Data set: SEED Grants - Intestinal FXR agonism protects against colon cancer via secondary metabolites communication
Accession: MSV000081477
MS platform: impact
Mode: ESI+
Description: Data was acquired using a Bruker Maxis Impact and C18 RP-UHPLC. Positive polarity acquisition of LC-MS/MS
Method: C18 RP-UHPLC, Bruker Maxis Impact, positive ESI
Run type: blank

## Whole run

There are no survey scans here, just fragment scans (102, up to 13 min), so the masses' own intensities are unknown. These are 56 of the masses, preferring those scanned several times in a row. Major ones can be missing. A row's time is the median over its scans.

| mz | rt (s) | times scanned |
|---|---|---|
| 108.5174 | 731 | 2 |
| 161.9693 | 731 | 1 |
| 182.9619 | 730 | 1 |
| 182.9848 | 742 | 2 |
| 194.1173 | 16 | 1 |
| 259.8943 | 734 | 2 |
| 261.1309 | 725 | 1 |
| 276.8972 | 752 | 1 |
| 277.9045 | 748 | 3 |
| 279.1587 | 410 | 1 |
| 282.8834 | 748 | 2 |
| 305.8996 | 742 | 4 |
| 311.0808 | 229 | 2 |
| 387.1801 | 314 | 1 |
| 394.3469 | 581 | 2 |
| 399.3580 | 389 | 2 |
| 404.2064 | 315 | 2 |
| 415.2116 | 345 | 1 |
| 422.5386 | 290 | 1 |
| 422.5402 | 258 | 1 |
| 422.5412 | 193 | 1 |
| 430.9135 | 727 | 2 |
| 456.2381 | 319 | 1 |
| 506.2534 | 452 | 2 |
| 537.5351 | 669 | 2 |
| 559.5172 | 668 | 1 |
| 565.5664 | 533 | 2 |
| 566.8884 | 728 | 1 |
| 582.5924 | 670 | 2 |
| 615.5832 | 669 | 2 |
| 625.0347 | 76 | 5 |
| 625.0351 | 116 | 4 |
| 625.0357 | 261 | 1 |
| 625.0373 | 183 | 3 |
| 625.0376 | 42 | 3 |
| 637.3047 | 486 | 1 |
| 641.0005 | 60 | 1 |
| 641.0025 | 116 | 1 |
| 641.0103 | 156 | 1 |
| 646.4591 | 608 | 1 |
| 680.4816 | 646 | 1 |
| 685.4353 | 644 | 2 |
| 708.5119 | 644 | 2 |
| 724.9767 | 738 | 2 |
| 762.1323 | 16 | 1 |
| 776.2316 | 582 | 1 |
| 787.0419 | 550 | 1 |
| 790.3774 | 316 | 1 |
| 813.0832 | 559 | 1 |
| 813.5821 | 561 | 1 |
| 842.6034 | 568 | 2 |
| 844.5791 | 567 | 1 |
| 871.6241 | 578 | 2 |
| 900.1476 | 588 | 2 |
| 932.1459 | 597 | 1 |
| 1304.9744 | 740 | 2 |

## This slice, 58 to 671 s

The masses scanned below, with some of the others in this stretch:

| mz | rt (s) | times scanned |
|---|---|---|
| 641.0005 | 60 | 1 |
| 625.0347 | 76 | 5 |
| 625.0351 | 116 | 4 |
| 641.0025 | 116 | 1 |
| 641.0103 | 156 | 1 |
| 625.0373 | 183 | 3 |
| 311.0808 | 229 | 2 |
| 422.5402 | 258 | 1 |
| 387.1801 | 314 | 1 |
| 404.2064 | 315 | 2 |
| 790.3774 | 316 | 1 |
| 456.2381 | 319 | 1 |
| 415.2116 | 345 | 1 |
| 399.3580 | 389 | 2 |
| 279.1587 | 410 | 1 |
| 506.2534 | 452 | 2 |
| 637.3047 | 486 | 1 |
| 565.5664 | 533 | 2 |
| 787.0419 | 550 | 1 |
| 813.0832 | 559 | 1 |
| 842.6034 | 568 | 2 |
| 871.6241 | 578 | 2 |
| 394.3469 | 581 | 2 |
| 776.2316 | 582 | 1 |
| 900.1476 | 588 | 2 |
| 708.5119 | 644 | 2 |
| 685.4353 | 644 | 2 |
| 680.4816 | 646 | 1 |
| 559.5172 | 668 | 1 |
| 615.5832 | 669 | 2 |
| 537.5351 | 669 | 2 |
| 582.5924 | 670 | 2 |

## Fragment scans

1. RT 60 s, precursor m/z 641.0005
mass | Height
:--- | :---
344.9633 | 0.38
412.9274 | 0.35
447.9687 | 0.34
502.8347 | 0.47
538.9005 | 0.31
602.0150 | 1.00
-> Reads as inorganic or metal-containing ion. (p = 0.65)

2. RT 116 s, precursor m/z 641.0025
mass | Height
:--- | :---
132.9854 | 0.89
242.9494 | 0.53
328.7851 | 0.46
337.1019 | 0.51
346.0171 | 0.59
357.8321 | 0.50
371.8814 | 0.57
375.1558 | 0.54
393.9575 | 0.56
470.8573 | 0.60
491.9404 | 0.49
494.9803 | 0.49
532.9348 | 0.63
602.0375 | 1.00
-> Reads as inorganic or metal-containing ion. (p = 0.65)

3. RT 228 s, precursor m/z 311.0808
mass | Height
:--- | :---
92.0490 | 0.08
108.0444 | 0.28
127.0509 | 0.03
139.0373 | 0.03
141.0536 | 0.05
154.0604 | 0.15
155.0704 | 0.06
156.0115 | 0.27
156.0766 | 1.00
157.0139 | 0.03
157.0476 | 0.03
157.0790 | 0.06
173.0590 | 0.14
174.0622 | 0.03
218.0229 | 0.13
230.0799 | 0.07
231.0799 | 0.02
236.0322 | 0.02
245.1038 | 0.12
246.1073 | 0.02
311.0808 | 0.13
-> [M+H]+ of C12H14N4O4S, probably Sulfadimethoxine, COc1cc(NS(=O)(=O)c2ccc(N)cc2)nc(OC)n1. (p = 0.78). Likely class: Benzene and substituted derivatives.
Peak formulas, by exact mass: 92.0490 = C6H6N+; 108.0444 = C6H6NO+; 141.0536 = C7H9O3+; 154.0604 = C6H8N3O2+; 155.0704 = C8H11O3+; 156.0115 = C6H6NO2S+; 156.0766 = C6H10N3O2+; 218.0229 = C6H8N3O4S+ (C6H7N lost); 245.1038 = C12H13N4O2+ (H2O2S lost); 311.0808 = C12H15N4O4S+ precursor
Possible structures for C12H14N4O4S [M+H]+ (probability): Sulfadimethoxine, COc1cc(NS(=O)(=O)c2ccc(N)cc2)nc(OC)n1 (0.78); sulphamoprine, COc1cc(OC)nc(NS(=O)(=O)c2ccc(N)cc2)n1 (0.09); Sulfadoxine, COc1ncnc(NS(=O)(=O)c2ccc(N)cc2)c1OC (0.05); not listed (0.08)

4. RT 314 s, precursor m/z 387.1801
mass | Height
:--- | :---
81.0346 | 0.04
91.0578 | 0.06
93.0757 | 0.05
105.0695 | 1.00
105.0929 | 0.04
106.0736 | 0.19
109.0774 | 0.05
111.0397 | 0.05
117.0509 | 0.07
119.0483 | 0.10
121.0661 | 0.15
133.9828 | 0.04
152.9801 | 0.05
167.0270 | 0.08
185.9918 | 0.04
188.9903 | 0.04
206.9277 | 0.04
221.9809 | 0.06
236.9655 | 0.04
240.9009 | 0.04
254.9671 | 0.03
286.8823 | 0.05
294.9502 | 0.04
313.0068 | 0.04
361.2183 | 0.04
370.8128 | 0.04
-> Likely formula C22H26O6 ([M+H]+, ion C22H27O6+). This scan alone may not settle the call. (p = 0.74).
Peak formulas, by exact mass: 105.0695 = C8H9+; 119.0483 = C8H7O+
Possible structures for C22H26O6 [M+H]+ (probability): Cc1ccc(C2OC3COC(c4ccc(C)cc4)OC3C(C(O)CO)O2)cc1 (0.33); not listed (0.67)

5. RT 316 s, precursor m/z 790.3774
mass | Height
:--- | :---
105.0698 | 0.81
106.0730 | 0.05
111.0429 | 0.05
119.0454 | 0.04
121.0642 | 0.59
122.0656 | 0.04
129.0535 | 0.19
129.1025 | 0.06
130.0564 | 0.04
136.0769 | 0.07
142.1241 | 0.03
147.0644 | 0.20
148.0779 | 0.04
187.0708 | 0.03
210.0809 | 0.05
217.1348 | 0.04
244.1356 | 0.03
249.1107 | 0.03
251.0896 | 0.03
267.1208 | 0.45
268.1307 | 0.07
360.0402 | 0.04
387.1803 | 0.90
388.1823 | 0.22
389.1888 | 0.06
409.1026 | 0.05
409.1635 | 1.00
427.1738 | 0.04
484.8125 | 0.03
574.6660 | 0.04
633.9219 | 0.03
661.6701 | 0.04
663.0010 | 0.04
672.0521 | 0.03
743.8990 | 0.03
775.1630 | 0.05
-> Comes out with scan 4, and the two masses fit one molecule, C22H26O6, as [M+H]+ there and [2M+NH4]+ here. So this ion is probably C44H56NO12+.
Peak formulas, by exact mass: 105.0698 = C8H9+; 111.0429 = C6H7O2+; 121.0642 = C8H9O+; 129.0535 = C6H9O3+; 147.0644 = C6H11O4+; 387.1803 = C22H27O6+; 389.1888 = C29H25O+; 409.1635 = C24H25O6+

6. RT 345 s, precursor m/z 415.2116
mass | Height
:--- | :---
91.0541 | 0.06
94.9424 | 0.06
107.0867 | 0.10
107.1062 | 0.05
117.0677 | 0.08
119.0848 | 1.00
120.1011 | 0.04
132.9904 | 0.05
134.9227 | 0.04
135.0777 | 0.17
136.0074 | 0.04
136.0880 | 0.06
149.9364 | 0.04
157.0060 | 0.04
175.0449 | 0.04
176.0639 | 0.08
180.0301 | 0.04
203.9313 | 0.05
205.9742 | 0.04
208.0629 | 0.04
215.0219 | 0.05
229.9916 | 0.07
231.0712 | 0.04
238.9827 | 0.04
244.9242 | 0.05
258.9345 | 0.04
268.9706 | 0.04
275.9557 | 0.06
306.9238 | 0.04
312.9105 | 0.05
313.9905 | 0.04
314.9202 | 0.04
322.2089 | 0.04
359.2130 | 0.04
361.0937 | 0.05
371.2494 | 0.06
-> Ion formula probably C24H31O6+. (p = 0.55).
Peak formulas, by exact mass: 91.0541 = C7H7+; 119.0848 = C9H11+
Possible structures for C24H30O6 [M+H]+ (probability): Dimethyldibenzylidene sorbitol, Cc1ccc(C2OC3COC(c4ccc(C)c(C)c4)OC3C(C(O)CO)O2)cc1C (0.15); CCc1ccc(C2OC3COC(c4ccc(CC)cc4)OC3C(C(O)CO)O2)cc1 (0.07); not listed (0.78)

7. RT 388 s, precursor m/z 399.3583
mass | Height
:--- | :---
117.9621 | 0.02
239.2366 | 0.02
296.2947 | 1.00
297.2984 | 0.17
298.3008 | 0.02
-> Likely pendecamaine, CCCCCCCCCCCCCCCC(=O)NCCC[N+](C)(C)CC(=O)[O-] or a close isomer (C23H46N2O3, [M+H]+). (p = 0.80). Likely class: Carboxylic acids and derivatives.
Peak formulas, by exact mass: 296.2947 = C19H38NO+

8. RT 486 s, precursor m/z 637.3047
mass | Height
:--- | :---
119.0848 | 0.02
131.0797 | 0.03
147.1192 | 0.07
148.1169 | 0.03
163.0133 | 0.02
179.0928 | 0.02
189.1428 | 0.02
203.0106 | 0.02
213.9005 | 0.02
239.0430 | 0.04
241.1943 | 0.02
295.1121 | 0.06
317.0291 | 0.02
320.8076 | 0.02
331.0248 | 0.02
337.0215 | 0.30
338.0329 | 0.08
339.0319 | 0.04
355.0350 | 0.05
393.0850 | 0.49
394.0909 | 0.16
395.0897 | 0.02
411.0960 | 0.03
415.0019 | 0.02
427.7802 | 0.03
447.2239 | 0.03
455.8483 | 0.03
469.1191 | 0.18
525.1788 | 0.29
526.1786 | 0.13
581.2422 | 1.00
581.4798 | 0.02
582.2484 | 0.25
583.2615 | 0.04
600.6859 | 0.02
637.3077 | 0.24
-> Ion formula probably C33H51O8P2+. (p = 0.58).
Peak formulas, by exact mass: 295.1121 = C22H15O+; 337.0215 = C11H15O8P2+; 393.0850 = C15H23O8P2+; 469.1191 = C21H27O8P2+; 525.1788 = C25H35O8P2+; 581.2422 = C29H43O8P2+ (C4H8 lost); 637.3077 = C33H51O8P2+ precursor
Possible structures for C33H50O8P2 [M+H]+ (probability): CC(C)(C)c1ccc(OP2(=O)OCC3(CO2)COP(=O)(Oc2ccc(C(C)(C)C)cc2C(C)(C)C)OC3)c(C(C)(C)C)c1 (0.47); not listed (0.53)

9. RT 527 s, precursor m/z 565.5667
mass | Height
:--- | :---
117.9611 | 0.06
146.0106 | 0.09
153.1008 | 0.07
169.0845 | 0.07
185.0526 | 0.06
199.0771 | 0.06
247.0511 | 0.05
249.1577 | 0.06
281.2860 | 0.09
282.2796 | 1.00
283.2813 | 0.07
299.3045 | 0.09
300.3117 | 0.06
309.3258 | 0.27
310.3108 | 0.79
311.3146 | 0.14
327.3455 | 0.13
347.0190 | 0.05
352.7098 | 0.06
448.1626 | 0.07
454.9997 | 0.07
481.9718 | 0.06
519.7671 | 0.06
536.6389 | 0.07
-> Ion formula probably C36H73N2O2+. (p = 0.80).
Peak formulas, by exact mass: 282.2796 = C18H36NO+; 299.3045 = C18H39N2O+; 309.3258 = C20H41N2+; 310.3108 = C20H40NO+
Possible structures for C36H72N2O2 [M+H]+ (probability): N-[2-(hexadecanoylamino)ethyl]octadecanamide, CCCCCCCCCCCCCCCCCC(=O)NCCNC(=O)CCCCCCCCCCCCCCC (0.13); N-[4-(hexadecanoylamino)butyl]hexadecanamide, CCCCCCCCCCCCCCCC(=O)NCCCCNC(=O)CCCCCCCCCCCCCCC (0.05); not listed (0.82)

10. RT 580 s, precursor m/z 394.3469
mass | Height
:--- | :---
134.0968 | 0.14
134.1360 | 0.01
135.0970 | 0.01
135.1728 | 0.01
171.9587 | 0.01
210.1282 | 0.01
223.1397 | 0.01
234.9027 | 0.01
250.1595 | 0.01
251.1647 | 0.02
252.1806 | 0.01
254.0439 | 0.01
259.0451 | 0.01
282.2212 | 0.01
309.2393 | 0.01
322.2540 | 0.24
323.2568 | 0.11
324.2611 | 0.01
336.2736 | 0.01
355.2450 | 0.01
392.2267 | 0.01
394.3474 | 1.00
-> [M+H]+ of C28H43N, probably DODPA, CC(C)(C)CC(C)(C)c1ccc(Nc2ccc(C(C)(C)CC(C)(C)C)cc2)cc1. (p = 0.72). Likely class: Benzene and substituted derivatives. This scan alone may not settle the call.
Peak formulas, by exact mass: 134.0968 = C9H12N+; 282.2212 = C20H28N+; 322.2540 = C23H32N+ (C5H12 lost); 394.3474 = C28H44N+ precursor
Possible structures for C28H43N [M+H]+ (probability): DODPA, CC(C)(C)CC(C)(C)c1ccc(Nc2ccc(C(C)(C)CC(C)(C)C)cc2)cc1 (0.72); CCC(C)CC(C)(C)c1ccc(Nc2ccc(C(C)(C)CC(C)(C)C)cc2)cc1 (0.05); not listed (0.23)

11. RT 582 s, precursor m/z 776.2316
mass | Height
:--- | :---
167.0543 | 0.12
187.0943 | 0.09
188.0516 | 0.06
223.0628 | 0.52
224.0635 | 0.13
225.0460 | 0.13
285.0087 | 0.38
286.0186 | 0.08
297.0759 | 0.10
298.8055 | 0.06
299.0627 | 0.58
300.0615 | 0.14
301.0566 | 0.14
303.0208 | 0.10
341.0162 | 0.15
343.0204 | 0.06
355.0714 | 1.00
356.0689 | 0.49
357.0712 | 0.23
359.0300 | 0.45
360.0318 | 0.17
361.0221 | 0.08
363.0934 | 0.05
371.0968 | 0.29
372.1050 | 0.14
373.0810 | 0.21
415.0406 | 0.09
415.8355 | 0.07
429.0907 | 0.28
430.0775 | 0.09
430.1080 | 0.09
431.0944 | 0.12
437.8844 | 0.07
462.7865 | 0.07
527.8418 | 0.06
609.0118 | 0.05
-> Reads as siloxane background ion. (p = 0.95)

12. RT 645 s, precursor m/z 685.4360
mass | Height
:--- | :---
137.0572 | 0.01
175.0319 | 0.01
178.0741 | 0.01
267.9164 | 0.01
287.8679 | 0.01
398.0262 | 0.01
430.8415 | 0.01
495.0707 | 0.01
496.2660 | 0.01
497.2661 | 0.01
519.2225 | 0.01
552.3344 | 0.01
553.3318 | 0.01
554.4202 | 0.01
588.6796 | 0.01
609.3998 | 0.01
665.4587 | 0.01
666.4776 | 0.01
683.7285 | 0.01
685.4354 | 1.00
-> Ion formula probably C42H63NaO4P+. Another ion of the same compound would help confirm this.

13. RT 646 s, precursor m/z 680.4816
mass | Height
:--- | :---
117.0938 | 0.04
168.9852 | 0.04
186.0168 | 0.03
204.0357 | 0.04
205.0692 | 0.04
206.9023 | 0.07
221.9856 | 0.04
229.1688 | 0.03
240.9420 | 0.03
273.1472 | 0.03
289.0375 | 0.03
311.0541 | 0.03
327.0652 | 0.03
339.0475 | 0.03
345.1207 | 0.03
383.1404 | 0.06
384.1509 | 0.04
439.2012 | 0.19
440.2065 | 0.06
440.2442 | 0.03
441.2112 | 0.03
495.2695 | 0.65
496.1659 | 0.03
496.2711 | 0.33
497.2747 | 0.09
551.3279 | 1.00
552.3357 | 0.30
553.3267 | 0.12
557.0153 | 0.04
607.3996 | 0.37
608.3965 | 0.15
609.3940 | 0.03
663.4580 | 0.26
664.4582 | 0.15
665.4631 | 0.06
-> [M+NH4]+ of C42H63O4P, probably Tris(2,4-di-tert-butylphenyl)phosphate, CC(C)(C)c1ccc(OP(=O)(Oc2ccc(C(C)(C)C)cc2C(C)(C)C)Oc2ccc(C(C)(C)C)cc2C(C)(C)C)c(C(C)(C)C)c1. (p = 0.79). Likely class: Organic phosphoric acids and derivatives.
Peak formulas, by exact mass: 383.1404 = C22H24O4P+; 439.2012 = C26H32O4P+; 496.2711 = C30H41O4P+•; 551.3279 = C34H48O4P+; 552.3357 = C34H49O4P+•; 608.3965 = C38H57O4P+•; 664.4582 = C42H65O4P+•
Possible structures for C42H63O4P [M+NH4]+ (probability): Tris(2,4-di-tert-butylphenyl)phosphate, CC(C)(C)c1ccc(OP(=O)(Oc2ccc(C(C)(C)C)cc2C(C)(C)C)Oc2ccc(C(C)(C)C)cc2C(C)(C)C)c(C(C)(C)C)c1 (0.79); not listed (0.21)

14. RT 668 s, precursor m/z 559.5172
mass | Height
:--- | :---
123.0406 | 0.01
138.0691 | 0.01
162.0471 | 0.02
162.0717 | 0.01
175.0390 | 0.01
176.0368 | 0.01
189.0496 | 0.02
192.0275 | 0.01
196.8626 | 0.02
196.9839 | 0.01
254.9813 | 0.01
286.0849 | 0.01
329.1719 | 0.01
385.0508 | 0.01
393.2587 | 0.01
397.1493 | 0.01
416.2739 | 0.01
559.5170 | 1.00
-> Ion formula C34H68N2NaO2+; adduct and structure open. Another ion of the same compound would help confirm this.

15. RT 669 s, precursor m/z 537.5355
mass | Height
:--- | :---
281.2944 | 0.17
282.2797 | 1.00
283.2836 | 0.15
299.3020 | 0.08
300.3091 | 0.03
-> Likely formula C34H68N2O2 ([M+H]+, ion C34H69N2O2+). This scan alone may not settle the call. (p = 0.93).
Peak formulas, by exact mass: 281.2944 = C18H37N2+; 282.2797 = C18H36NO+
Possible structures for C34H68N2O2 [M+H]+ (probability): N-[2-(hexadecanoylamino)ethyl]hexadecanamide, CCCCCCCCCCCCCCCC(=O)NCCNC(=O)CCCCCCCCCCCCCCC (0.45); not listed (0.55)

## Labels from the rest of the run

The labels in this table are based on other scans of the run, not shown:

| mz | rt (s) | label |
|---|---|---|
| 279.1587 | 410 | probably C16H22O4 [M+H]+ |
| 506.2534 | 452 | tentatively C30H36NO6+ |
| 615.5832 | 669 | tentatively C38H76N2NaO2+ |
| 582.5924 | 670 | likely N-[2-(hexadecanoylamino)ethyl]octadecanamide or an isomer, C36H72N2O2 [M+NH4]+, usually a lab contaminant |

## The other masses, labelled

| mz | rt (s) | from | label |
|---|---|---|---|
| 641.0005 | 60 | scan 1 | probably an inorganic or metal-containing ion |
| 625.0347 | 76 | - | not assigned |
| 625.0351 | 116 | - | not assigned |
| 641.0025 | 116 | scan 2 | probably an inorganic or metal-containing ion |
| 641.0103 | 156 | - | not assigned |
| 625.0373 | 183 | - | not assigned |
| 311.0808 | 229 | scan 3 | likely Sulfadimethoxine, C12H14N4O4S [M+H]+, often an added standard |
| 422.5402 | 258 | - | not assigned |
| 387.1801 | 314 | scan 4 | probably C22H26O6 [M+H]+ |
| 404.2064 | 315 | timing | probably [M+NH4]+ of the molecule that gives 387.1801 (C22H26O6) |
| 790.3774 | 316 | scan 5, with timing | probably [2M+NH4]+ of the molecule that gives 387.1801 (C22H26O6) |
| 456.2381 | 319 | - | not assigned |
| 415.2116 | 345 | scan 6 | tentatively C24H31O6+ |
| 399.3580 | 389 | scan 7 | likely pendecamaine or an isomer, C23H46N2O3 [M+H]+, usually a lab contaminant |
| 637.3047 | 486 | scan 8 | tentatively C33H51O8P2+ |
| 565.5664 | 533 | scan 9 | tentatively C36H73N2O2+ |
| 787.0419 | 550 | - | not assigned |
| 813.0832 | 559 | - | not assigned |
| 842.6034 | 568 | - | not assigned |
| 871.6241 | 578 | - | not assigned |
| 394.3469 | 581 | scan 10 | likely DODPA, C28H43N [M+H]+, usually a lab contaminant |
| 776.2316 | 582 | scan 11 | probably a siloxane background ion |
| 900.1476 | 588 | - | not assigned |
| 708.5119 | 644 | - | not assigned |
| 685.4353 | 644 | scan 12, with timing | probably [M+Na]+ of the molecule that gives 680.4816 (likely Tris(2,4-di-tert-butylphenyl)phosphate), usually a lab contaminant |
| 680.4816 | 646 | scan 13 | likely Tris(2,4-di-tert-butylphenyl)phosphate, C42H63O4P [M+NH4]+, usually a lab contaminant |
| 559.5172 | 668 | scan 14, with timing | probably [M+Na]+ of the molecule that gives 537.5351 (C34H68N2O2) |
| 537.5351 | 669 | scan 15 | probably C34H68N2O2 [M+H]+ |

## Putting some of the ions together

- At 314 s, 3 masses probably come from one molecule, C22H26O6: 387.1801 [M+H]+, 404.2064 [M+NH4]+ and 790.3774 [2M+NH4]+.
- At 646 s, 2 masses probably come from one molecule, likely Tris(2,4-di-tert-butylphenyl)phosphate (C42H63O4P), usually a lab contaminant: 680.4816 [M+NH4]+ and 685.4353 [M+Na]+.
- At 669 s, 2 masses probably come from one molecule, C34H68N2O2: 537.5351 [M+H]+ and 559.5172 [M+Na]+.